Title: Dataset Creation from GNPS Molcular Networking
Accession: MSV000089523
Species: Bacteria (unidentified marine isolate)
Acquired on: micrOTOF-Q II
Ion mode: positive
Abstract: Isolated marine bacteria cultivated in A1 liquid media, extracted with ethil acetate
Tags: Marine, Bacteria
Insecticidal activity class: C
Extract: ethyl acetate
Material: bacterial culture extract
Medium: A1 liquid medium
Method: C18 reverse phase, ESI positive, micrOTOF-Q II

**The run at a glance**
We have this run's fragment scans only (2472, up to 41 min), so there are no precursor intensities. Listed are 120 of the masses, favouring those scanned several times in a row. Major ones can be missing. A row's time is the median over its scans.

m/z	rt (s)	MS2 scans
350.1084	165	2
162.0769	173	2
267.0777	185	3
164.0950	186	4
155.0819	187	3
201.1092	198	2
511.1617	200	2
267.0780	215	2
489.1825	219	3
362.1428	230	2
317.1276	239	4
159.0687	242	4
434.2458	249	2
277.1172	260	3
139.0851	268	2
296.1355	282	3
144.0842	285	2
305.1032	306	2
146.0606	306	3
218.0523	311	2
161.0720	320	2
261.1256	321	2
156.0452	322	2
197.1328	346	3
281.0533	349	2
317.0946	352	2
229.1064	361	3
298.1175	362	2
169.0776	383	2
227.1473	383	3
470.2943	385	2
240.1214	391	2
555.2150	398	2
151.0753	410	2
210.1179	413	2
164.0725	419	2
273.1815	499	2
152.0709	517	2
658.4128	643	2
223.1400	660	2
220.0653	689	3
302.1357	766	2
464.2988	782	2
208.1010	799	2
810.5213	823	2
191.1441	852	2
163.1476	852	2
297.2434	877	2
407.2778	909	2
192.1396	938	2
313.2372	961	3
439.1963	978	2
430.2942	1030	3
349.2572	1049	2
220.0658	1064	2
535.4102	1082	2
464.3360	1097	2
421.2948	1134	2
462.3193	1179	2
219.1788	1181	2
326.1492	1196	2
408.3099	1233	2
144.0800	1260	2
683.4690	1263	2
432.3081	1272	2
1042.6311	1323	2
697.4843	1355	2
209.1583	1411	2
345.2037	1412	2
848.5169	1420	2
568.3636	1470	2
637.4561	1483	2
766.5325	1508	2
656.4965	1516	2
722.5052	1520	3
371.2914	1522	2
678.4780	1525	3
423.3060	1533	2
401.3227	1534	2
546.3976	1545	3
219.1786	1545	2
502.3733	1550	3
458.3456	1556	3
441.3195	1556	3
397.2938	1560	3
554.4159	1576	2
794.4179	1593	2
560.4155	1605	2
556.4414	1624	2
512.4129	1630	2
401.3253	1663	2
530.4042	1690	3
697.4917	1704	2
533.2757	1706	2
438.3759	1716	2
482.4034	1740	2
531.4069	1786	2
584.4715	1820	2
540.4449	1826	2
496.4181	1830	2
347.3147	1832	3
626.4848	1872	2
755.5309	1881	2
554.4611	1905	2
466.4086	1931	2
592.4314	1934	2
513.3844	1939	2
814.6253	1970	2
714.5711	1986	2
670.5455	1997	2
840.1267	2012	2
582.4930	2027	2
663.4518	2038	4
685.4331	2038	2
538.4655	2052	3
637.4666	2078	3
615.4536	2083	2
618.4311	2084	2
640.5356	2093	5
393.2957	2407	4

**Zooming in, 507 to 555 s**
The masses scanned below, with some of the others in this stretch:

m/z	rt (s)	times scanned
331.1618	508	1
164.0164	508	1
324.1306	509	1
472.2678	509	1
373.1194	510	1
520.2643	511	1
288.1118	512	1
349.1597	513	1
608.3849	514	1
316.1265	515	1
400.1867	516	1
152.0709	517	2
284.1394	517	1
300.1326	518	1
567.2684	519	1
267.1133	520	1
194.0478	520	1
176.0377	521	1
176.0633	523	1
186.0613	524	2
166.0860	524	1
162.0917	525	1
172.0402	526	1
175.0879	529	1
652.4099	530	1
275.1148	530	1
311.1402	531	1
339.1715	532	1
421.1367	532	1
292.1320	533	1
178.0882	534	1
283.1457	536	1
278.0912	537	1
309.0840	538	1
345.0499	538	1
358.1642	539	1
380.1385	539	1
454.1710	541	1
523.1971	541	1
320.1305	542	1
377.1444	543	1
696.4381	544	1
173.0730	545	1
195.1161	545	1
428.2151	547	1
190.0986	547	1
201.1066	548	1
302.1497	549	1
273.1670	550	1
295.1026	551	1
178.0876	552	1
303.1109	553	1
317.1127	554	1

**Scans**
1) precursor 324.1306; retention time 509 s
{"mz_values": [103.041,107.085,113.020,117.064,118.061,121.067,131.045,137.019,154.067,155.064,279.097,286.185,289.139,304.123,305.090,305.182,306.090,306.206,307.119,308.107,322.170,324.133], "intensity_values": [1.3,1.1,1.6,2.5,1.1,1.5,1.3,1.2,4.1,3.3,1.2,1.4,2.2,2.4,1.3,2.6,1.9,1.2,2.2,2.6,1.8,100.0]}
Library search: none. Formula: undetermined. Losses from the precursor: HF to 304.123. By mass alone: 117.064 C4H9N2O2+.

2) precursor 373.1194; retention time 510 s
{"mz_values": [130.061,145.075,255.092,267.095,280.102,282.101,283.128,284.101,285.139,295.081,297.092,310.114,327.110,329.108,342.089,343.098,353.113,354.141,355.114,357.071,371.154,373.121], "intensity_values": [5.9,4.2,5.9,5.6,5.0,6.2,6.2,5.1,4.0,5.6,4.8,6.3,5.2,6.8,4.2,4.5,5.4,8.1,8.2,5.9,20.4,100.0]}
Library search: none. Formula: undetermined. Losses from the precursor: HF to 353.113, CH2O2 to 327.110.

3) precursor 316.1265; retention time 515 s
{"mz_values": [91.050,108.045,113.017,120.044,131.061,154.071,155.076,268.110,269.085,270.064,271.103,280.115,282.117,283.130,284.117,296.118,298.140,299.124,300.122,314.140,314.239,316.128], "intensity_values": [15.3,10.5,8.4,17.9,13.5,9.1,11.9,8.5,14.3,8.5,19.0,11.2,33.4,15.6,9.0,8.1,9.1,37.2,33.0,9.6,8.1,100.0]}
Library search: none. Formula: undetermined. Losses from the precursor: HF to 296.118, CH3NO to 271.103, C6H10O5 to 154.071.

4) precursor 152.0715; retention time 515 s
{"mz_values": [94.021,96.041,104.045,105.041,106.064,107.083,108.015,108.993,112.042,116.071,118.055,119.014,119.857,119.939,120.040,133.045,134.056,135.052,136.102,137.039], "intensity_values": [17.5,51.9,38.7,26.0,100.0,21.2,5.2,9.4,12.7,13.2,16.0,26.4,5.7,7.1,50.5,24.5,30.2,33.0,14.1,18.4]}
Ion C8H10NO2+, likely [M+H]+ of C8H9NO2; structure open. Much of the strong signal is not assigned to this ion.

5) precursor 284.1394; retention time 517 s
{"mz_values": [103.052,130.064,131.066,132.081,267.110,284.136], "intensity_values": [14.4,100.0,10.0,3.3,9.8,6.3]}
The ion is C16H18N3O2+. Confidence 1.00.
Peak formulas, by exact mass:
  103.052 C8H7+ loss of C8H11N3O2
  130.064 C9H8N+ loss of C7H10N2O2
  267.110 C16H15N2O2+ loss of NH3
  284.136 C16H18N3O2+ precursor

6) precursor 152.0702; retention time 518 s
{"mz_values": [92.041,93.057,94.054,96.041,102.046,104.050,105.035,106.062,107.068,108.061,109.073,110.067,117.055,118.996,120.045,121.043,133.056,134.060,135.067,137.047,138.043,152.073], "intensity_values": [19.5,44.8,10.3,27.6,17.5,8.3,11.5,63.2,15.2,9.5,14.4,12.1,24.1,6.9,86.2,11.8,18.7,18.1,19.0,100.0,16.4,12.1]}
Ion C8H10NO2+, likely [M+H]+ of C8H9NO2; structure open. Confidence 0.96.
Structure candidates for C8H9NO2 [M+H]+, most likely first:
  4-(Methylamino)benzoic acid, CNc1ccc(C(=O)O)cc1: 0.25
  CC1=C(C)C(=NO)C=CC1=O: 0.20
  CCC1=CC(=NO)C=CC1=O: 0.09
  3-(3-pyridinyl)propanoic acid, O=C(O)CCc1cccnc1: 0.05
  not listed: 0.41
Peak formulas, by exact mass:
  104.050 C7H6N+ loss of CH4O2
  120.045 C7H6NO+ loss of CH4O
  134.060 C8H8NO+ loss of H2O

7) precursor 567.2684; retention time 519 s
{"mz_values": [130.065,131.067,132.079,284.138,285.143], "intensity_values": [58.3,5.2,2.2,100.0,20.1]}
The ion is C32H35N6O4+. Confidence 1.00. Likely class: Carboxylic acids and derivatives.
Peak formulas, by exact mass:
  130.065 C9H8N+
  284.138 C16H18N3O2+

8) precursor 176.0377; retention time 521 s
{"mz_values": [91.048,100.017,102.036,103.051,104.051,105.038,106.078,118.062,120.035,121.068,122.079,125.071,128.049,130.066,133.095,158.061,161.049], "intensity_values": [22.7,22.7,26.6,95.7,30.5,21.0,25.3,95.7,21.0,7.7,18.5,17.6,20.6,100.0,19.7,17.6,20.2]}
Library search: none. Formula: undetermined. Losses from the precursor: C2H2O3 to 102.036.

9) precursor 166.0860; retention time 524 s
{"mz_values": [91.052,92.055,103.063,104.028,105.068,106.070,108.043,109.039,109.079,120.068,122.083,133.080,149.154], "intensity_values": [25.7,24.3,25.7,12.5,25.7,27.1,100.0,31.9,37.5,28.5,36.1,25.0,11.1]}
Ion C9H12NO2+, likely [M+H]+ of C9H11NO2; structure open. Much of the strong signal is not assigned to this ion.

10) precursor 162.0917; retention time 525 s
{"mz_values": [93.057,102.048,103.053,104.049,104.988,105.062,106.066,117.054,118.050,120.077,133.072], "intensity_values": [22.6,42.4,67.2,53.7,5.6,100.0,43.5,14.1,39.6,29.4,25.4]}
Ion C10H12NO+, likely [M+H]+ of C10H11NO; structure open. Much of the strong signal is not assigned to this ion.

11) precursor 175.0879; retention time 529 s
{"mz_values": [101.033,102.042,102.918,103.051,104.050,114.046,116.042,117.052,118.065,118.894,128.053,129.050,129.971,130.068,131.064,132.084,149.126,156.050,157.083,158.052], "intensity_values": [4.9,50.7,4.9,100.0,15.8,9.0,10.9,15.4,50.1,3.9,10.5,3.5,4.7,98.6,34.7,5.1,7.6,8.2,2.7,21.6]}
Ion C10H11N2O+, likely [M+H]+ of C10H10N2O; structure open. Much of the strong signal is not assigned to this ion.

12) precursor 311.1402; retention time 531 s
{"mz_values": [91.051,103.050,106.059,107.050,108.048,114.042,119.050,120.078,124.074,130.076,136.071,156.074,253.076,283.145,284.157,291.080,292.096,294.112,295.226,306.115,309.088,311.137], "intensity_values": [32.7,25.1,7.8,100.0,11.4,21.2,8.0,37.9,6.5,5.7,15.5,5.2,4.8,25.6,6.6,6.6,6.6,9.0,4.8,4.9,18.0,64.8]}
Best ion formula, uncertain: C18H19N2O3+. Confidence 0.61.
Structure candidates for C18H18N2O3 [M+H]+, most likely first:
  cyclo(L-Tyr-Phe), O=C1NC(Cc2ccc(O)cc2)C(=O)NC1Cc1ccccc1: 0.38
  not listed: 0.62
Peak formulas, by exact mass:
  91.051 C2H7N2O2+
  103.050 C3H7N2O2+
  107.050 C7H7O+
  119.050 C8H7O+ loss of C10H12N2O2
  124.074 C7H10NO+ loss of C11H9NO2
  283.145 C17H19N2O2+ loss of CO
  294.112 C18H16NO3+ loss of NH3
  311.137 C18H19N2O3+ precursor

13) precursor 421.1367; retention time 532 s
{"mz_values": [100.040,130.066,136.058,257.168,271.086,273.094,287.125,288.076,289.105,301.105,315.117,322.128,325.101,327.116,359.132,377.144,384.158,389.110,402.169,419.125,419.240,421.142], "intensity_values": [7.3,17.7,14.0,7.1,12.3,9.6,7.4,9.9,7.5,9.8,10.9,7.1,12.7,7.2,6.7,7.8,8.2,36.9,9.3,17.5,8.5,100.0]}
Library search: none. Formula: undetermined. Losses from the precursor: CH4O to 389.110, CO2 to 377.144. By mass alone: 100.040 C4H6NO2+.

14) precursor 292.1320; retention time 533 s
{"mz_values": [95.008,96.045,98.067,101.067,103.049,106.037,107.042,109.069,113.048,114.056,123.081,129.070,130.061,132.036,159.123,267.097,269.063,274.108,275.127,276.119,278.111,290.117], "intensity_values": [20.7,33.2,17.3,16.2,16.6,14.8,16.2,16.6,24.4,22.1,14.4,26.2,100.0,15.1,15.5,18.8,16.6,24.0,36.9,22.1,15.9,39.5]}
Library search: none. Formula: undetermined. By mass alone: 129.070 C10H9+, 114.056 C5H8NO2+.

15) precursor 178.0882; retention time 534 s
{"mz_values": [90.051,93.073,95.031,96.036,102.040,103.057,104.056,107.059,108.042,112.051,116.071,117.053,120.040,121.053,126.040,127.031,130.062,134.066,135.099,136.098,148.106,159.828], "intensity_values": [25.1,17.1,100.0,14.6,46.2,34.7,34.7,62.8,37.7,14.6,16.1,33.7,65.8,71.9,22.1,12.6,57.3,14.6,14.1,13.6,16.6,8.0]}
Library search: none. Formula: undetermined. Losses from the precursor: C2H5NO2 to 103.057. By mass alone: 116.071 C5H10NO2+.

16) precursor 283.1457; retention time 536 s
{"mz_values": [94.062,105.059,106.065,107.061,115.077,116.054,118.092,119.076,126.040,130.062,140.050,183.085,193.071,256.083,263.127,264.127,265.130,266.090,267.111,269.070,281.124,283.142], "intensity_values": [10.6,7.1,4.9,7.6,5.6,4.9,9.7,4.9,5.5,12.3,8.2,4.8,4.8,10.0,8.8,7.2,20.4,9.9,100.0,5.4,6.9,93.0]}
Best ion formula, uncertain: C17H19N2O2+. Confidence 0.57.
Peak formulas, by exact mass:
  106.065 C7H8N+ loss of C10H11NO2
  107.061 C6H7N2+ loss of C11H12O2
  140.050 C10H6N+ loss of C7H13NO2
  265.130 C17H17N2O+ loss of H2O
  267.111 C16H15N2O2+ loss of CH4
  283.142 C17H19N2O2+ precursor

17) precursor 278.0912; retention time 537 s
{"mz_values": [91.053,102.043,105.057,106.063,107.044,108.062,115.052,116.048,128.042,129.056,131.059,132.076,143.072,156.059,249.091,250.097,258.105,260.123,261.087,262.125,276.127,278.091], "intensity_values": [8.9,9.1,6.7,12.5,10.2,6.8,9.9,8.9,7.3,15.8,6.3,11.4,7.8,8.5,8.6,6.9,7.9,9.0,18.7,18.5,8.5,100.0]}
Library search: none. Formula: undetermined. Losses from the precursor: CO to 250.097.

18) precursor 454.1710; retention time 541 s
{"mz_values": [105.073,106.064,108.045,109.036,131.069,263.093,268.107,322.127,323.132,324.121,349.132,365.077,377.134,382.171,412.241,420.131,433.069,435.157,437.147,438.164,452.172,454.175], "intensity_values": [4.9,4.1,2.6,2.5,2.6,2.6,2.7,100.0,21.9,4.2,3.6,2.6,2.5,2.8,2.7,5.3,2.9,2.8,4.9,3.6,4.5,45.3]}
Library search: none. Formula: undetermined. Losses from the precursor: C5H8O4 to 322.127.

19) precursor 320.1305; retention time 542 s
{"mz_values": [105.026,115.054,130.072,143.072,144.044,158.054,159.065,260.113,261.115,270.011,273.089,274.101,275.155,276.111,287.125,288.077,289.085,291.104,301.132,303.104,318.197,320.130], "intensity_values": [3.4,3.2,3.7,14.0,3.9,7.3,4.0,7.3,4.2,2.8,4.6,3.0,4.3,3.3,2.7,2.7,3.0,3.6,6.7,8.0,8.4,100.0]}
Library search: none. Formula: undetermined. Losses from the precursor: NH3 to 303.104, CH5N to 289.085. By mass alone: 115.054 C9H7+.

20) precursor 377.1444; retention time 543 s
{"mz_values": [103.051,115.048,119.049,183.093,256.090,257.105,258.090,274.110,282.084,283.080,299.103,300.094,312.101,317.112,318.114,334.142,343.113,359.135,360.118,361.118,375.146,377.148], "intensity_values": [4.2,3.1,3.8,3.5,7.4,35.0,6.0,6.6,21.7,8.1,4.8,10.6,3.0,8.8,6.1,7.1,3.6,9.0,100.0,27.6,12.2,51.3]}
Likely Riboflavin, Cc1cc2nc3c(=O)[nH]c(=O)nc-3n(CC(O)C(O)C(O)CO)c2cc1C (C17H20N4O6, [M+H]+). Confidence 0.72. Likely class: Pteridines and derivatives.
Structure candidates for C17H20N4O6 [M+H]+, most likely first:
  Riboflavin, Cc1cc2nc3c(=O)[nH]c(=O)nc-3n(CC(O)C(O)C(O)CO)c2cc1C: 0.72
  Cc1cc(CC(O)C(O)C(O)CO)c2nc3[nH]c(=O)[nH]c(=O)c3nc2c1C: 0.05
  not listed: 0.23
Peak formulas, by exact mass:
  103.051 C3H7N2O2+
  256.090 C10H14N3O5+ loss of C7H7NO
  282.084 C15H12N3O3+
  283.080 C14H11N4O3+
  299.103 C16H15N2O4+ loss of CH6N2O2
  300.094 C15H14N3O4+ loss of C2H7NO2
  317.112 C16H17N2O5+ loss of CH4N2O
  334.142 C16H20N3O5+ loss of HNCO
  359.135 C17H19N4O5+ loss of H2O
  360.118 C17H18N3O6+ loss of NH3

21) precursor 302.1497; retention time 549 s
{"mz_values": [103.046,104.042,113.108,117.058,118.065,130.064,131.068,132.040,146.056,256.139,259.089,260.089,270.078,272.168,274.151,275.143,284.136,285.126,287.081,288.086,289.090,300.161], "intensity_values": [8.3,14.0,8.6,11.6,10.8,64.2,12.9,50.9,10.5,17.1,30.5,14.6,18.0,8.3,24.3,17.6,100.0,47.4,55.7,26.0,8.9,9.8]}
Ion C16H20N3O3+, likely [M+H]+ of C16H19N3O3; structure open. Confidence 0.76.
Peak formulas, by exact mass:
  113.108 C6H13N2+ loss of C10H7NO3
  118.065 C8H8N+ loss of C8H12N2O3
  130.064 C9H8N+ loss of C7H12N2O3
  132.040 C3H6N3O3+ loss of C13H14
  146.056 C4H8N3O3+ loss of C12H12
  274.151 C15H20N3O2+ loss of CO
  284.136 C16H18N3O2+ loss of H2O

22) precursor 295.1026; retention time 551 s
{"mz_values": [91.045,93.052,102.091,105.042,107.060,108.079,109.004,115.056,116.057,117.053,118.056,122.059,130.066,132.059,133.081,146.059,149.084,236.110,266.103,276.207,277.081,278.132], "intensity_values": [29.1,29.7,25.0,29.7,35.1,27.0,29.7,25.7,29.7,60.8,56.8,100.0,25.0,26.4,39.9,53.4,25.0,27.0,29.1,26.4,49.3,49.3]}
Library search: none. Formula: undetermined. By mass alone: 117.053 C5H9O3+, 93.052 C3H9O3+.

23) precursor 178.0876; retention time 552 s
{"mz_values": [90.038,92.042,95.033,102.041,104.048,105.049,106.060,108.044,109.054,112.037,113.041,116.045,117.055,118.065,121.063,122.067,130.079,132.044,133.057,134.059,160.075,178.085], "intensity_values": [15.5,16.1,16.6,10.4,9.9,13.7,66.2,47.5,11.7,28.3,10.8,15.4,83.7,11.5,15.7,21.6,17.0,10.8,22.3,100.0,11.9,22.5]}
Best ion formula, uncertain: C10H12NO2+. Confidence 0.82.
Peak formulas, by exact mass:
  104.048 C7H6N+ loss of C3H6O2
  108.044 C6H6NO+ loss of C4H6O
  118.065 C8H8N+ loss of C2H4O2
  121.063 C8H9O+ loss of C2H3NO
  132.044 C8H6NO+ loss of C2H6O
  134.059 C8H8NO+ loss of C2H4O
  160.075 C10H10NO+ loss of H2O
  178.085 C10H12NO2+ precursor

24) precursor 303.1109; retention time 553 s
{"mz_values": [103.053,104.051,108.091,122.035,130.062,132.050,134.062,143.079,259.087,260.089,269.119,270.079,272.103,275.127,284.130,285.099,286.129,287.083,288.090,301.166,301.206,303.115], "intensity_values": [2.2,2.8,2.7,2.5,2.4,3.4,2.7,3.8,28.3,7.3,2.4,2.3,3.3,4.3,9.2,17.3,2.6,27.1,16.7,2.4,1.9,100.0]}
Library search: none. Ranked ion formulas (unconfirmed): C16H16FN2O3+, score 0.69; C19H15N2O2+, score 0.30. If right, neutral C16H15FN2O3, [M+H]+. Assuming C16H16FN2O3+: assigned ions: 287.083 C15H12FN2O3+, 285.099 C16H14FN2O2+, 259.087 C14H12FN2O2+, 143.079 C6H11N2O2+, 134.062 C5H9FNO2+, 104.051 C4H7FNO+, 103.053 C8H7+. Losses from the precursor: H2O to 285.099.

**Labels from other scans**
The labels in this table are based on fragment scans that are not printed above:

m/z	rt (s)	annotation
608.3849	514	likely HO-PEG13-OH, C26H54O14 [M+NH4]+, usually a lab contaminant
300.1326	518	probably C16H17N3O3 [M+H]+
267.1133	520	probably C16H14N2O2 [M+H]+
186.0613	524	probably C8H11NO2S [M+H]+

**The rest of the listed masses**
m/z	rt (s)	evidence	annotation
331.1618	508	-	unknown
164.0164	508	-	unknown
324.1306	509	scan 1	unknown
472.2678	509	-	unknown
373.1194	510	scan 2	unknown
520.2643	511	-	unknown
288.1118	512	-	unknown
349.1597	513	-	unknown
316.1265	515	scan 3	unknown
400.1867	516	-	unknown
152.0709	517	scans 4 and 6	probably C8H9NO2 [M+H]+ (the spectrum may be mixed)
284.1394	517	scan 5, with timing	probably [M+NH4]+ of the molecule that gives 267.1133 (C16H14N2O2)
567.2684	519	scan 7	C32H35N6O4+
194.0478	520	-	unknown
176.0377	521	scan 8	unknown
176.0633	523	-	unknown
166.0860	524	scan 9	probably C9H11NO2 [M+H]+ (the spectrum may be mixed)
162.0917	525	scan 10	probably C10H11NO [M+H]+ (the spectrum may be mixed)
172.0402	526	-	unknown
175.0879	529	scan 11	probably C10H10N2O [M+H]+ (the spectrum may be mixed)
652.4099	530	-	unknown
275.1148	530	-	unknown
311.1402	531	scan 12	tentatively C18H19N2O3+
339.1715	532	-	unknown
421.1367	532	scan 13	unknown
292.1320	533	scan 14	unknown
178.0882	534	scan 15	unknown
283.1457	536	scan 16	tentatively C17H19N2O2+
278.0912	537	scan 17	unknown
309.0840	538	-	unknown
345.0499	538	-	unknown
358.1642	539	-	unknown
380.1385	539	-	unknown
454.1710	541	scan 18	unknown
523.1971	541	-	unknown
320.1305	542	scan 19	unknown
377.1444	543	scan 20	likely Riboflavin, C17H20N4O6 [M+H]+
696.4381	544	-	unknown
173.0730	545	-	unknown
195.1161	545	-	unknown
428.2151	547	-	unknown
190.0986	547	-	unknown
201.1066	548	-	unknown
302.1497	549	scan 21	probably C16H19N3O3 [M+H]+
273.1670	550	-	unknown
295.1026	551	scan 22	unknown
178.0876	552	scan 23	tentatively C10H12NO2+
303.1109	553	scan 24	unknown
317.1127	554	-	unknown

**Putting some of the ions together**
- At 520 s, 2 masses probably come from one molecule, C16H14N2O2: 267.1133 [M+H]+ and 284.1394 [M+NH4]+.